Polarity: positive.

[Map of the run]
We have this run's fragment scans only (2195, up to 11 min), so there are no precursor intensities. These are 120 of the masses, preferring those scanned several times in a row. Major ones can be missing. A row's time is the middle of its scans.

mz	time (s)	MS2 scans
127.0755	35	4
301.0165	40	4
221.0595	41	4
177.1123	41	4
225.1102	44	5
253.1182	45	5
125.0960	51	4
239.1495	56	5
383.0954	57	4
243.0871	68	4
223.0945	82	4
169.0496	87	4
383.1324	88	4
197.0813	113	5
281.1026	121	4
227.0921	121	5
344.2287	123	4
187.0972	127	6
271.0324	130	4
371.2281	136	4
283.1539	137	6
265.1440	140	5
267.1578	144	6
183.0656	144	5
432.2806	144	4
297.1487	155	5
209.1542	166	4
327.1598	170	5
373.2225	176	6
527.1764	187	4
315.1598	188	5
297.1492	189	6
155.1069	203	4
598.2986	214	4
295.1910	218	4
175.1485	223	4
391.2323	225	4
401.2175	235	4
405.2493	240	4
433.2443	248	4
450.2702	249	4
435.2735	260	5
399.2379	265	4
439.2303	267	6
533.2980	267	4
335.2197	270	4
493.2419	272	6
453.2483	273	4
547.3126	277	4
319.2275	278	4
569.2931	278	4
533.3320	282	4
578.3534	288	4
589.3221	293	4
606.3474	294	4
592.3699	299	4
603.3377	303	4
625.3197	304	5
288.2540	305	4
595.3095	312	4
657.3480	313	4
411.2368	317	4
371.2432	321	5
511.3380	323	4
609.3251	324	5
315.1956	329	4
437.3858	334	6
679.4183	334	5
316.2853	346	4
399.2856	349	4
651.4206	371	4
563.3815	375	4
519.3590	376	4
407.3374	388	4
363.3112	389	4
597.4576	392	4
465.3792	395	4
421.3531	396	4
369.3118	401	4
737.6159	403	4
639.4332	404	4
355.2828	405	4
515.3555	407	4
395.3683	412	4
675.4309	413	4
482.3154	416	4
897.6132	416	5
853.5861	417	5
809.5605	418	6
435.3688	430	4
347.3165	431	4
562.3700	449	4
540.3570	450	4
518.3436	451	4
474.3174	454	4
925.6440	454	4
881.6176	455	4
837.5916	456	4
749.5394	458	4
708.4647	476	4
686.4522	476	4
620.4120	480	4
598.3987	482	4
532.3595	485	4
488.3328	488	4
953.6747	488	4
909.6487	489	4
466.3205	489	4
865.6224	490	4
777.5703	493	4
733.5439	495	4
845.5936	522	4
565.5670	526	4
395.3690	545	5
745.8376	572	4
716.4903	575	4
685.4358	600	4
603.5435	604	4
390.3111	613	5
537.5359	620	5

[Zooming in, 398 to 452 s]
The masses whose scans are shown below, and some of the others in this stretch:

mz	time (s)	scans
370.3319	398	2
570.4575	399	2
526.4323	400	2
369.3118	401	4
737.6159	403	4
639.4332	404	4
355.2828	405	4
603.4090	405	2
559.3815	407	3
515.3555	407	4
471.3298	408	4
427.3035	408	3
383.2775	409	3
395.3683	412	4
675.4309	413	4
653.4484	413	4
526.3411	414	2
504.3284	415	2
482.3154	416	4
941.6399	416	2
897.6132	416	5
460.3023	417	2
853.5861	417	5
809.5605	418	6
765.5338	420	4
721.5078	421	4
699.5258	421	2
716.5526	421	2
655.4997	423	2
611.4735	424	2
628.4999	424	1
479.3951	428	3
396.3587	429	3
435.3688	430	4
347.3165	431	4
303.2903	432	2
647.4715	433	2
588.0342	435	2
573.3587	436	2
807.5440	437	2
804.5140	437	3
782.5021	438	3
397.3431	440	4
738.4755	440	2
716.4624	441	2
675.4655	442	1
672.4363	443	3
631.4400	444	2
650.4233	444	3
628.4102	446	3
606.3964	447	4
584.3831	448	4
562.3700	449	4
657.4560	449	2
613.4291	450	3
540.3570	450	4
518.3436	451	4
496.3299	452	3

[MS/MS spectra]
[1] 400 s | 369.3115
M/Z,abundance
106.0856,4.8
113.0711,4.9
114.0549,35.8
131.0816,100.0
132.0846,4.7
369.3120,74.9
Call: Best ion formula, uncertain: C21H41N2O3+.
Annotated peaks:
  369.3120 C21H41N2O3+ (precursor)
  131.0816 C5H11N2O2+
  114.0549 C5H8NO2+
  113.0711 C5H9N2O+
  106.0856 C4H12NO2+

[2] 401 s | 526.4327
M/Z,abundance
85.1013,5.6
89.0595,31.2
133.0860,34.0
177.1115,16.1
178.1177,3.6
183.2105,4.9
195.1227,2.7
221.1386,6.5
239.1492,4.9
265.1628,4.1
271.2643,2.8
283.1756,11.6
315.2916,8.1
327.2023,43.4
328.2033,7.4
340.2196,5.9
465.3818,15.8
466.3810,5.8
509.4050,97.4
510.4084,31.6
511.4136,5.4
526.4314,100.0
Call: Likely formula C27H56O8 ([M+NH4]+, ion C27H60NO8+). Likely class: Organooxygen compounds.
Annotated peaks:
  526.4314 C27H60NO8+ (precursor)
  509.4050 C27H57O8+ (NH3 lost)
  327.2023 C14H31O8+
  283.1756 C12H27O7+
  239.1492 C10H23O6+
  183.2105 C13H27+
  85.1013 C6H13+
Ranked candidates for C27H56O8 [M+NH4]+:
  CCCCCCCCCCCCCOCCOCCOCCOCCOCCOCCOCCO 0.23
  CC(C)CCCCCCCCCCOCCOCCOCCOCCOCCOCCOCCO 0.16
  not listed 0.61

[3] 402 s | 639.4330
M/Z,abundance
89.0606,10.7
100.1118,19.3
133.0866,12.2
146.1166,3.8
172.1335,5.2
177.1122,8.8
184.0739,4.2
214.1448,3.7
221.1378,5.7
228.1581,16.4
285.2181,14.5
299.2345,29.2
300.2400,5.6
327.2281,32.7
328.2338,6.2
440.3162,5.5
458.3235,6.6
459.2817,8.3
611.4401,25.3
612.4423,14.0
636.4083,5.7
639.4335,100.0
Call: Likely formula C33H58N4O8 ([M+H]+, ion C33H59N4O8+). Likely class: Peptidomimetics.
Annotated peaks:
  639.4335 C33H59N4O8+ (precursor)
  611.4401 C32H59N4O7+ (CO lost)
  459.2817 C21H39N4O7+
  458.3235 C23H44N3O6+
  327.2281 C17H31N2O4+
  285.2181 C15H29N2O3+
  214.1448 C11H20NO3+
  172.1335 C9H18NO2+
  100.1118 C6H14N+
Ranked candidates for C33H58N4O8 [M+H]+:
  Sporidesmolide-I, CC(C)CC1N=C(O)C(C(C)C)N=C(O)C(C(C)C)OC(=O)C(CC(C)C)N(C)C(=O)C(C(C)C)N=C(O)C(C(C)C)OC1=O 0.22
  CC(C)CC1NC(=O)C(C(C)C)NC(=O)CC(C)COC(=O)C(CC(C)C)N(C)C(=O)C(C(C)C)NC(=O)C(C(C)C)OC1=O 0.13
  not listed 0.65

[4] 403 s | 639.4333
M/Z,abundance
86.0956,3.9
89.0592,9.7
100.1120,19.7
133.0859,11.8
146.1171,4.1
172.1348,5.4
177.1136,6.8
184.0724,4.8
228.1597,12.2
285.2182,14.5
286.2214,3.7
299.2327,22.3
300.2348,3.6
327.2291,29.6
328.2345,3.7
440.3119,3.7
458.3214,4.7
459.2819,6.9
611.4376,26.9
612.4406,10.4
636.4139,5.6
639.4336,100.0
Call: Likely formula C33H58N4O8 ([M+H]+, ion C33H59N4O8+). Likely class: Peptidomimetics.
Annotated peaks:
  639.4336 C33H59N4O8+ (precursor)
  611.4376 C32H59N4O7+ (CO lost)
  459.2819 C21H39N4O7+
  458.3214 C23H44N3O6+
  440.3119 C23H42N3O5+
  327.2291 C17H31N2O4+
  299.2327 C16H31N2O3+
  285.2182 C15H29N2O3+
  228.1597 C12H22NO3+
  146.1171 C7H16NO2+
  100.1120 C6H14N+
  86.0956 C5H12N+
Ranked candidates for C33H58N4O8 [M+H]+:
  Sporidesmolide-I, CC(C)CC1N=C(O)C(C(C)C)N=C(O)C(C(C)C)OC(=O)C(CC(C)C)N(C)C(=O)C(C(C)C)N=C(O)C(C(C)C)OC1=O 0.22
  CC(C)CC1NC(=O)C(C(C)C)NC(=O)CC(C)COC(=O)C(CC(C)C)N(C)C(=O)C(C(C)C)NC(=O)C(C(C)C)OC1=O 0.13
  not listed 0.65

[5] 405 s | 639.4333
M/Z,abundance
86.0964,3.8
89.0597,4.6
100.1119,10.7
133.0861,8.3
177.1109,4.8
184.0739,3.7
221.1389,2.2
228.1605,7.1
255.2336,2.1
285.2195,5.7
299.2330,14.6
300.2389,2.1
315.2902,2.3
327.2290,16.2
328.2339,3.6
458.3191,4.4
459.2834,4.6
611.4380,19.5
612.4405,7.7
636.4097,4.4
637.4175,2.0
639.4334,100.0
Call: Likely formula C33H58N4O8 ([M+H]+, ion C33H59N4O8+). Likely class: Peptidomimetics.
Annotated peaks:
  639.4334 C33H59N4O8+ (precursor)
  611.4380 C32H59N4O7+ (CO lost)
  327.2290 C17H31N2O4+
  315.2902 C19H39O3+
  299.2330 C16H31N2O3+
  285.2195 C18H27N3+•
  228.1605 C12H22NO3+
  100.1119 C6H14N+
  86.0964 C5H12N+
Ranked candidates for C33H58N4O8 [M+H]+:
  Sporidesmolide-I, CC(C)CC1N=C(O)C(C(C)C)N=C(O)C(C(C)C)OC(=O)C(CC(C)C)N(C)C(=O)C(C(C)C)N=C(O)C(C(C)C)OC1=O 0.22
  CC(C)CC1NC(=O)C(C(C)C)NC(=O)CC(C)COC(=O)C(CC(C)C)N(C)C(=O)C(C(C)C)NC(=O)C(C(C)C)OC1=O 0.13
  not listed 0.65

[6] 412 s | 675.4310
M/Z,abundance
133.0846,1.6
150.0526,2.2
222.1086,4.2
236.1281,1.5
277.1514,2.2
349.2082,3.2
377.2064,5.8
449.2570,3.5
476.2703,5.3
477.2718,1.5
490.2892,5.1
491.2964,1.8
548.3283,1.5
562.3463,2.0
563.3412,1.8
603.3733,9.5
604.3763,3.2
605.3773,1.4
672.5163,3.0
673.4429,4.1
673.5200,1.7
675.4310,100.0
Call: Likely formula C34H60N4O8 ([M+Na]+, ion C34H60N4NaO8+). Likely class: Peptidomimetics.
Annotated peaks:
  675.4310 C34H60N4NaO8+ (precursor)
  603.3733 C30H52N4NaO7+ (C4H8O lost)
  563.3412 C27H48N4NaO7+
  562.3463 C28H49N3NaO7+
  491.2964 C24H42N3NaO6+•
  490.2892 C24H41N3NaO6+
  349.2082 C14H29N4O6+
  277.1514 C10H21N4O5+
  236.1281 C13H18NO3+
  222.1086 C7H16N3O5+
  150.0526 C6H9NNaO2+
Ranked candidates for C34H60N4O8 [M+Na]+:
  CC(C)CC1NC(=O)C(C(C)C)NC(=O)C(C(C)C)OC(=O)C(CC(C)C)N(C)C(=O)C(C(C)C)NC(=O)C(CC(C)C)OC1=O 0.06
  Sporidesmolide II, CCC(C)C1N=C(O)C(C(C)C)OC(=O)C(CC(C)C)N(C)C(=O)C(C(C)C)N=C(O)C(C(C)C)OC(=O)C(CC(C)C)N=C1O 0.05
  CC(C)CC1C(=O)OC(C(C)C)C(=O)NC(C(C)C)C(=O)N(C)C(CC(C)C)C(=O)OC(C(C)C)C(=O)NC(C(C)C)C(=O)N1C (in silico) 0.04
  CCC(C)C1C(=O)OC(C(C)C)C(=O)NC(C(C)C)C(=O)N(C)C(CC(C)C)C(=O)OC(C(C)C)C(=O)NC(C(C)C)C(=O)N1C (in silico) 0.03
  not listed 0.82

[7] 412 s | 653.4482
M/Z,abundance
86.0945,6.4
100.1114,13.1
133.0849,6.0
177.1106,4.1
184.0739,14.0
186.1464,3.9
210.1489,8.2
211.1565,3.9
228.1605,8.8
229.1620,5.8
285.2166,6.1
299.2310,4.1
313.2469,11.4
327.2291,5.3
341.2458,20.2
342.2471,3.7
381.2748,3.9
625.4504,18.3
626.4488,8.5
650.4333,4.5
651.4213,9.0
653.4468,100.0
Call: Elutes with scan 6, and the two masses fit one molecule, C34H60N4O8, as [M+Na]+ there and [M+H]+ here. Without that clue: No confident formula. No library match.

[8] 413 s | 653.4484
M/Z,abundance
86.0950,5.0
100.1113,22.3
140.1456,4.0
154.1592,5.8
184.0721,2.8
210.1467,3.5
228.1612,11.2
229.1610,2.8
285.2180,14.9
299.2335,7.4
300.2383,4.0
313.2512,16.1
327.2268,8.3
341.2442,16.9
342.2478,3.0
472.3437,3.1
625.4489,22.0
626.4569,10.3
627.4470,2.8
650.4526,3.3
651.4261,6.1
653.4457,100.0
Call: Elutes with scan 6, and the two masses fit one molecule, C34H60N4O8, as [M+Na]+ there and [M+H]+ here. That would make the ion C34H61N4O8+.
Annotated peaks:
  653.4457 C34H61N4O8+ (precursor)
  627.4470 C33H61N3O8+•
  472.3437 C29H46NO4+
  341.2442 C18H33N2O4+
  313.2512 C20H31N3+•
  299.2335 C16H31N2O3+
  285.2180 C15H29N2O3+
  154.1592 C10H20N+
  100.1113 C6H14N+

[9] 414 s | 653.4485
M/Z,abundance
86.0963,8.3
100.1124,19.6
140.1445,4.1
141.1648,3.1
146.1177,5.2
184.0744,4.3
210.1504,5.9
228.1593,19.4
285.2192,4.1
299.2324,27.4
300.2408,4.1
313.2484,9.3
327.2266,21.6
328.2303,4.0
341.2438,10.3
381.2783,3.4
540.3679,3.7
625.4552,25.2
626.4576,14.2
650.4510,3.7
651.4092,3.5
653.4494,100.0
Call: Appears at about the same time as scan 6, and the two masses fit one molecule, C34H60N4O8, as [M+Na]+ there and [M+H]+ here. So this ion is probably C34H61N4O8+.
Annotated peaks:
  653.4494 C34H61N4O8+ (precursor)
  625.4552 C33H61N4O7+ (CO lost)
  341.2438 C18H33N2O4+
  313.2484 C17H33N2O3+
  299.2324 C16H31N2O3+
  228.1593 C12H22NO3+
  146.1177 C7H16NO2+
  141.1648 C10H21+
  140.1445 C9H18N+
  100.1124 C6H14N+
  86.0963 C5H12N+

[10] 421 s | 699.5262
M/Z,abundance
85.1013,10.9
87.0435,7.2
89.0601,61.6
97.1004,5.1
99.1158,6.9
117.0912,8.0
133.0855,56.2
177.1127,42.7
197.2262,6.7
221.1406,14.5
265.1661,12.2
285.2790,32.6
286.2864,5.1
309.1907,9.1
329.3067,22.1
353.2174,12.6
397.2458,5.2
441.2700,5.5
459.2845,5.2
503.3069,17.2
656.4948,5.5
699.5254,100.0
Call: Likely formula C36H74O12 ([M+H]+, ion C36H75O12+). Likely class: Organooxygen compounds.
Annotated peaks:
  699.5254 C36H75O12+ (precursor)
  503.3069 C22H47O12+
  441.2700 C20H41O10+
  353.2174 C16H33O8+
  309.1907 C14H29O7+
  285.2790 C18H37O2+
  197.2262 C14H29+
  177.1127 C8H17O4+
  133.0855 C6H13O3+
  117.0912 C6H13O2+
  97.1004 C7H13+
  89.0601 C4H9O2+
  87.0435 C4H7O2+
  85.1013 C6H13+
Ranked candidates for C36H74O12 [M+H]+:
  CCCCCCCCCCCCCCOCCOCCOCCOCCOCCOCCOCCOCCOCCOCCOCCO 0.47
  not listed 0.53

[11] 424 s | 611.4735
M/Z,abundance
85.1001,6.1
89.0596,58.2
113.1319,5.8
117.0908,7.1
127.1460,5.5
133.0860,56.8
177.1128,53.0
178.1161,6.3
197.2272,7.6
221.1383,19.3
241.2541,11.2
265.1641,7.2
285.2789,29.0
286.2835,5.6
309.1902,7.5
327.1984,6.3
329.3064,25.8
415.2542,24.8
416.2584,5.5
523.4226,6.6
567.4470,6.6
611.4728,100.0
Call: [M+H]+ of C32H66O10; probably CCCCCCCCCCCCCCOCCOCCOCCOCCOCCOCCOCCOCCOCCO or a near isomer. Likely class: Organooxygen compounds.
Annotated peaks:
  611.4728 C32H67O10+ (precursor)
  567.4470 C30H63O9+ (C2H4O lost)
  523.4226 C28H59O8+ (C4H8O2 lost)
  415.2542 C18H39O10+
  329.3064 C20H41O3+
  309.1902 C14H29O7+
  285.2789 C18H37O2+
  265.1641 C12H25O6+
  221.1383 C10H21O5+
  197.2272 C14H29+
  177.1128 C8H17O4+
  133.0860 C6H13O3+
  117.0908 C6H13O2+
  113.1319 C8H17+
  89.0596 C4H9O2+

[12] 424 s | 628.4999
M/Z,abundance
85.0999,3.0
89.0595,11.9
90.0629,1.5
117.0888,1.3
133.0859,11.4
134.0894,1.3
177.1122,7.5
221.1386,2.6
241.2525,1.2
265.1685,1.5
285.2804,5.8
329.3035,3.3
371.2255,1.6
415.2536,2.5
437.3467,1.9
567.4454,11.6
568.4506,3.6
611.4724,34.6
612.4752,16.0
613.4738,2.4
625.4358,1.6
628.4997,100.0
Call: Comes out with scan 11, and the two masses fit one molecule, C32H66O10, as [M+H]+ there and [M+NH4]+ here. That would make the ion C32H70NO10+.
Annotated peaks:
  628.4997 C32H70NO10+ (precursor)
  611.4724 C32H67O10+ (NH3 lost)
  567.4454 C30H63O9+ (C2H7NO lost)
  437.3467 C23H49O7+
  415.2536 C18H39O10+
  221.1386 C10H21O5+
  177.1122 C8H17O4+
  133.0859 C6H13O3+
  89.0595 C4H9O2+
Ranked candidates for C32H66O10 [M+NH4]+:
  CCCCCCCCCCCCCCOCCOCCOCCOCCOCCOCCOCCOCCOCCO 0.47
  not listed 0.53

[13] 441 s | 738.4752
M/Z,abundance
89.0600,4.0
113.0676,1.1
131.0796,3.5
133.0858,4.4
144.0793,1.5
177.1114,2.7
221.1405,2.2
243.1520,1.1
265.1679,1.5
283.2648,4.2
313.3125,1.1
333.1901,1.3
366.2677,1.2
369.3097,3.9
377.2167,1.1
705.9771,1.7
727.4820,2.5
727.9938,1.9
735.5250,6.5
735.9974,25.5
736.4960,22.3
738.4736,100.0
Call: Fragments with one fitting formula: 133.0858 C6H13O3+, 89.0600 C4H9O2+. Possible markers: 133.0858 (polyethylene glycol unit), 89.0600 (polyethylene glycol unit). No confident formula. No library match.

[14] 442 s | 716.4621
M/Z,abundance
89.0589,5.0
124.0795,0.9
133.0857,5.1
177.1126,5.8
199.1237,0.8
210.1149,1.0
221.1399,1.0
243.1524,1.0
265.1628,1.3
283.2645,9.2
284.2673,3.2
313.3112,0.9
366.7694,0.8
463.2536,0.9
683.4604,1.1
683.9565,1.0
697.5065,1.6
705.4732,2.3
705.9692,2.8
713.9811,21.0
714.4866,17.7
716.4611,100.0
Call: Best ion formula, uncertain: C34H70NO12S+. A better scan would help confirm this.

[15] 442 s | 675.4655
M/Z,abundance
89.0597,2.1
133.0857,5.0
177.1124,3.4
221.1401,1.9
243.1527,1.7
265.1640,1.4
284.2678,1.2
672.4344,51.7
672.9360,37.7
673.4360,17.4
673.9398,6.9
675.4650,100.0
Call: Best ion formula, uncertain: C34H68NaO11+. Much of the strong signal is not assigned to this ion.

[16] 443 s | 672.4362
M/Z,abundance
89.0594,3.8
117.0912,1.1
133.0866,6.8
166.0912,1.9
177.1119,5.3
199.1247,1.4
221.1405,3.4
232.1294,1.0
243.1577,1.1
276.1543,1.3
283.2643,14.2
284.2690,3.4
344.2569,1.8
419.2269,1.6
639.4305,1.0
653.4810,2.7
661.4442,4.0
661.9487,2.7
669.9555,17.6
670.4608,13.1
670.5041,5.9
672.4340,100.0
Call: Fragments with one fitting formula: 133.0866 C6H13O3+, 117.0912 C6H13O2+, 89.0594 C4H9O2+. Possible markers: 133.0866 (polyethylene glycol unit), 89.0594 (polyethylene glycol unit). No confident formula. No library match.

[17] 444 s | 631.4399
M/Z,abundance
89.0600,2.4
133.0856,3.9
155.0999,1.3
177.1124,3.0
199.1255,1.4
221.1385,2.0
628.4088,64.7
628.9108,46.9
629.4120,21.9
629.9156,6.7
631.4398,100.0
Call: Best ion formula, uncertain: C32H64NaO10+. Much of the strong signal is not assigned to this ion.

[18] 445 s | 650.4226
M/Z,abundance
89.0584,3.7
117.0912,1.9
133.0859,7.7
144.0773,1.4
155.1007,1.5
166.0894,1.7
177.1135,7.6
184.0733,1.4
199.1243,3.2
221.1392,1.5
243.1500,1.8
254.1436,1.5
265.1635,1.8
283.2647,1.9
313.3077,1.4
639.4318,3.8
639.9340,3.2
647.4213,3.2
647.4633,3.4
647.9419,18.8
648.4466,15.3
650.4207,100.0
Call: Fragments with one fitting formula: 144.0773 C5H10N3O2+, 133.0859 C6H13O3+, 117.0912 C6H13O2+. Possible markers: 133.0859 (polyethylene glycol unit). No confident formula. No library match.

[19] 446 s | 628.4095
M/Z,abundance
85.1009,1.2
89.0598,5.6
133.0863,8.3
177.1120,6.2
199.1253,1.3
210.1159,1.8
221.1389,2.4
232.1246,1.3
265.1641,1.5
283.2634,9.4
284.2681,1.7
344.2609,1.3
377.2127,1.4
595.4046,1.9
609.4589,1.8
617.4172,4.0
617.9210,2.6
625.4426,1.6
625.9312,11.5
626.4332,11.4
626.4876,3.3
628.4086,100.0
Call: Best ion formula, uncertain: C30H62NO10S+. A better scan would help confirm this.

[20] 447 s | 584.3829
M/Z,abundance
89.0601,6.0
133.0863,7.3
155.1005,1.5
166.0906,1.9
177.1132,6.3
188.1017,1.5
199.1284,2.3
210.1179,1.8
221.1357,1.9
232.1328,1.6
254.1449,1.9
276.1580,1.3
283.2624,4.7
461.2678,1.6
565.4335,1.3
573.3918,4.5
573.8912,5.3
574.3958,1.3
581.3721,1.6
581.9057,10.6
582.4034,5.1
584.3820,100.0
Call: Fragments with one fitting formula: 133.0863 C6H13O3+, 89.0601 C4H9O2+. Possible markers: 133.0863 (polyethylene glycol unit), 89.0601 (polyethylene glycol unit). No confident formula. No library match.

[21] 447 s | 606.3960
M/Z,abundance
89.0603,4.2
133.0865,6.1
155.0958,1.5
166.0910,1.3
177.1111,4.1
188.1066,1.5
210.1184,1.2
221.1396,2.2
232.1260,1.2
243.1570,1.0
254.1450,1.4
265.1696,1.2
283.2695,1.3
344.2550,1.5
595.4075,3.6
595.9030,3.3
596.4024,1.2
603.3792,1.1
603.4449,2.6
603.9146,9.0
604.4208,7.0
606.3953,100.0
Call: Fragments with one fitting formula: 133.0865 C6H13O3+, 89.0603 C4H9O2+. Possible markers: 133.0865 (polyethylene glycol unit), 89.0603 (polyethylene glycol unit). No confident formula. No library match.

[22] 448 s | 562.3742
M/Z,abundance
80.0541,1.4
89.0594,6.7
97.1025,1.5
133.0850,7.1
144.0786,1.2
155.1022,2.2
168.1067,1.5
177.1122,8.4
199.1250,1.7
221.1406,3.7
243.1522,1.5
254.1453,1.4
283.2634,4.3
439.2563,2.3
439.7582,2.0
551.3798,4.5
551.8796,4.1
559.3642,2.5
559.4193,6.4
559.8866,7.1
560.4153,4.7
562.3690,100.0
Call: Fragments with one fitting formula: 89.0594 C4H9O2+. Possible markers: 89.0594 (polyethylene glycol unit). No confident formula. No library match.

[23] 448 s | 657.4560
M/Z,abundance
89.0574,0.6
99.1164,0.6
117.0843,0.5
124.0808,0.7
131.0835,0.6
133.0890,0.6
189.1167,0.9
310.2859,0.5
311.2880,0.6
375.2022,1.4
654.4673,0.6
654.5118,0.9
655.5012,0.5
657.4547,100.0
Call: Composition C34H66NaO10+; not identified further. A better scan would help confirm this.

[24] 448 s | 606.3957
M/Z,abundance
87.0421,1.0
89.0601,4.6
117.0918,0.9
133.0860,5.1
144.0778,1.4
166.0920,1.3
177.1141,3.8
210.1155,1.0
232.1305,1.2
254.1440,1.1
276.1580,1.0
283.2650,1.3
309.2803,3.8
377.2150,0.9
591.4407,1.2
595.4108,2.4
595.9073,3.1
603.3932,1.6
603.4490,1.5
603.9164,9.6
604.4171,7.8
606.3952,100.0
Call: Fragments with one fitting formula: 133.0860 C6H13O3+, 89.0601 C4H9O2+. Possible markers: 133.0860 (polyethylene glycol unit), 89.0601 (polyethylene glycol unit). No confident formula. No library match.

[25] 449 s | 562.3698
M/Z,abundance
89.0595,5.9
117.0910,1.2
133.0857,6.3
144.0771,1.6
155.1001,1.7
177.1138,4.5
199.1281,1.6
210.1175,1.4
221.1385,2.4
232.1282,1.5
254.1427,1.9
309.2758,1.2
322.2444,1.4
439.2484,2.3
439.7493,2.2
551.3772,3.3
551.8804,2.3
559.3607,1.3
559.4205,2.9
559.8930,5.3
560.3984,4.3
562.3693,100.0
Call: Fragments with one fitting formula: 144.0771 C5H10N3O2+, 133.0857 C6H13O3+, 117.0910 C6H13O2+, 89.0595 C4H9O2+. Possible markers: 133.0857 (polyethylene glycol unit), 89.0595 (polyethylene glycol unit). No confident formula. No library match.

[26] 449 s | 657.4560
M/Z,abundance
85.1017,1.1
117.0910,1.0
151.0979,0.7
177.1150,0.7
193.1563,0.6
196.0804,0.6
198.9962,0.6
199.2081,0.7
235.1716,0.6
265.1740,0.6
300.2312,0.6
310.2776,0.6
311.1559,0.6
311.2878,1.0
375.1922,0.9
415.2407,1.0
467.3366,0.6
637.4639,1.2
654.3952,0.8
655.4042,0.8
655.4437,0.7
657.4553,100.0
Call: Best ion formula, uncertain: C34H66NaO10+. A better scan would help confirm this.

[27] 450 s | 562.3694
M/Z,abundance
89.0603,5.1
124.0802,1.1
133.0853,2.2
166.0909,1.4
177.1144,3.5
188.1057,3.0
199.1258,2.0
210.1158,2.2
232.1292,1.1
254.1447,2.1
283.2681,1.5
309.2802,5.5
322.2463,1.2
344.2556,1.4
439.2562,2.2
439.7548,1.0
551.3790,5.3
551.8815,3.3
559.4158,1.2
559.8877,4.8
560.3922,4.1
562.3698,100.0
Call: Fragments with one fitting formula: 89.0603 C4H9O2+. Possible markers: 89.0603 (polyethylene glycol unit). No confident formula. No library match.

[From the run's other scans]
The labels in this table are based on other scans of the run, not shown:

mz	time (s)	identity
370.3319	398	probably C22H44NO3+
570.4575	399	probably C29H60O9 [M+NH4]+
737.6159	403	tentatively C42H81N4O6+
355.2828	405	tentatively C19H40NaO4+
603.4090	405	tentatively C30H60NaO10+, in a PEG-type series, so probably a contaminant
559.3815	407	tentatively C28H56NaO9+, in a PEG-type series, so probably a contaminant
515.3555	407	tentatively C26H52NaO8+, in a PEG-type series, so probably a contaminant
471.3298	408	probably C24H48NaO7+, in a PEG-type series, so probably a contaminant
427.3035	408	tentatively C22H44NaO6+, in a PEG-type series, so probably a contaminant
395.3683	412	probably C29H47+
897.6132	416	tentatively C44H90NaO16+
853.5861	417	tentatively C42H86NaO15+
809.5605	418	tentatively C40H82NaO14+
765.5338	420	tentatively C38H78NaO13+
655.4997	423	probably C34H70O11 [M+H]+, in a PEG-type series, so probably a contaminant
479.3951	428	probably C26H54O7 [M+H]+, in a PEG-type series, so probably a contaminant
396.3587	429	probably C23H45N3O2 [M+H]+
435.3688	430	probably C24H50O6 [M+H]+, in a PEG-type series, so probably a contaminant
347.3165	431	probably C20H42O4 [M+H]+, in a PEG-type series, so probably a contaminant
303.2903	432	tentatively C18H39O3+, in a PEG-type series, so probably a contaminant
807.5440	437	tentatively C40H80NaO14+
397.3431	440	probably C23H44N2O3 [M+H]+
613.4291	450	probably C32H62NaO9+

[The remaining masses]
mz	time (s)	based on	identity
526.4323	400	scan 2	probably C27H56O8 [M+NH4]+
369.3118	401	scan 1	tentatively C21H41N2O3+
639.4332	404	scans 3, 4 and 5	probably C33H58N4O8 [M+H]+
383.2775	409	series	likely a PEG-type polymer or detergent, one of a series with steps of C2H4O
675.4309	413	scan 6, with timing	probably [M+Na]+ of the molecule that gives 653.4484 (C34H60N4O8)
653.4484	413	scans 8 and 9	probably C34H60N4O8 [M+H]+
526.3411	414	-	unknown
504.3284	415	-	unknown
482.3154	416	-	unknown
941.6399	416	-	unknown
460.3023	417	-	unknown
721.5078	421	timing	probably [M+Na]+ of the molecule that gives 699.5258 (C36H74O12), in a PEG-type series, so probably a contaminant
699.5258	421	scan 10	probably C36H74O12 [M+H]+, in a PEG-type series, so probably a contaminant
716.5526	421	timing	probably [M+NH4]+ of the molecule that gives 699.5258 (C36H74O12), in a PEG-type series, so probably a contaminant
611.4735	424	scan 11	likely CCCCCCCCCCCCCCOCCOCCOCCOCCOCCOCCOCCOCCOCCO or an isomer, C32H66O10 [M+H]+, usually a lab contaminant
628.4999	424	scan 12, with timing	probably [M+NH4]+ of the molecule that gives 611.4735 (likely CCCCCCCCCCCCCCOCCOCCOCCOCCOCCOCCOCCOCCOCCO or an isomer), usually a lab contaminant
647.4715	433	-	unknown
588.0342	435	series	likely a PEG-type polymer or detergent, one of a series with steps of C2H4O
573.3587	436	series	likely a PEG-type polymer or detergent, one of a series with steps of C2H4O
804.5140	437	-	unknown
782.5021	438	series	likely a PEG-type polymer or detergent, one of a series with steps of C2H4O
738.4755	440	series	likely a PEG-type polymer or detergent, one of a series with steps of C2H4O
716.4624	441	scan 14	tentatively C34H70NO12S+, in a PEG-type series, so probably a contaminant
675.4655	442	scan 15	tentatively C34H68NaO11+ (the spectrum may be mixed)
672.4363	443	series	likely a PEG-type polymer or detergent, one of a series with steps of C2H4O
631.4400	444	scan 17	tentatively C32H64NaO10+ (the spectrum may be mixed)
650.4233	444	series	likely a PEG-type polymer or detergent, one of a series with steps of C2H4O
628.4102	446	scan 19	tentatively C30H62NO10S+, in a PEG-type series, so probably a contaminant
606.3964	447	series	likely a PEG-type polymer or detergent, one of a series with steps of C2H4O
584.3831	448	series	likely a PEG-type polymer or detergent, one of a series with steps of C2H4O
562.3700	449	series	likely a PEG-type polymer or detergent, one of a series with steps of C2H4O
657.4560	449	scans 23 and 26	probably C34H66NaO10+
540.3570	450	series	likely a PEG-type polymer or detergent, one of a series with steps of C2H4O
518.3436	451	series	likely a PEG-type polymer or detergent, one of a series with steps of C2H4O
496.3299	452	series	likely a PEG-type polymer or detergent, one of a series with steps of C2H4O

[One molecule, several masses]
- At 413 s, 2 masses probably come from one molecule, C34H60N4O8: 653.4484 [M+H]+ and 675.4309 [M+Na]+.
- At 421 s, 3 masses probably come from one molecule, C36H74O12, in a PEG-type series, so probably a contaminant: 699.5258 [M+H]+, 721.5078 [M+Na]+ and 716.5526 [M+NH4]+.
- At 424 s, 2 masses probably come from one molecule, likely CCCCCCCCCCCCCCOCCOCCOCCOCCOCCOCCOCCOCCOCCO or an isomer (C32H66O10), usually a lab contaminant: 611.4735 [M+H]+ and 628.4999 [M+NH4]+.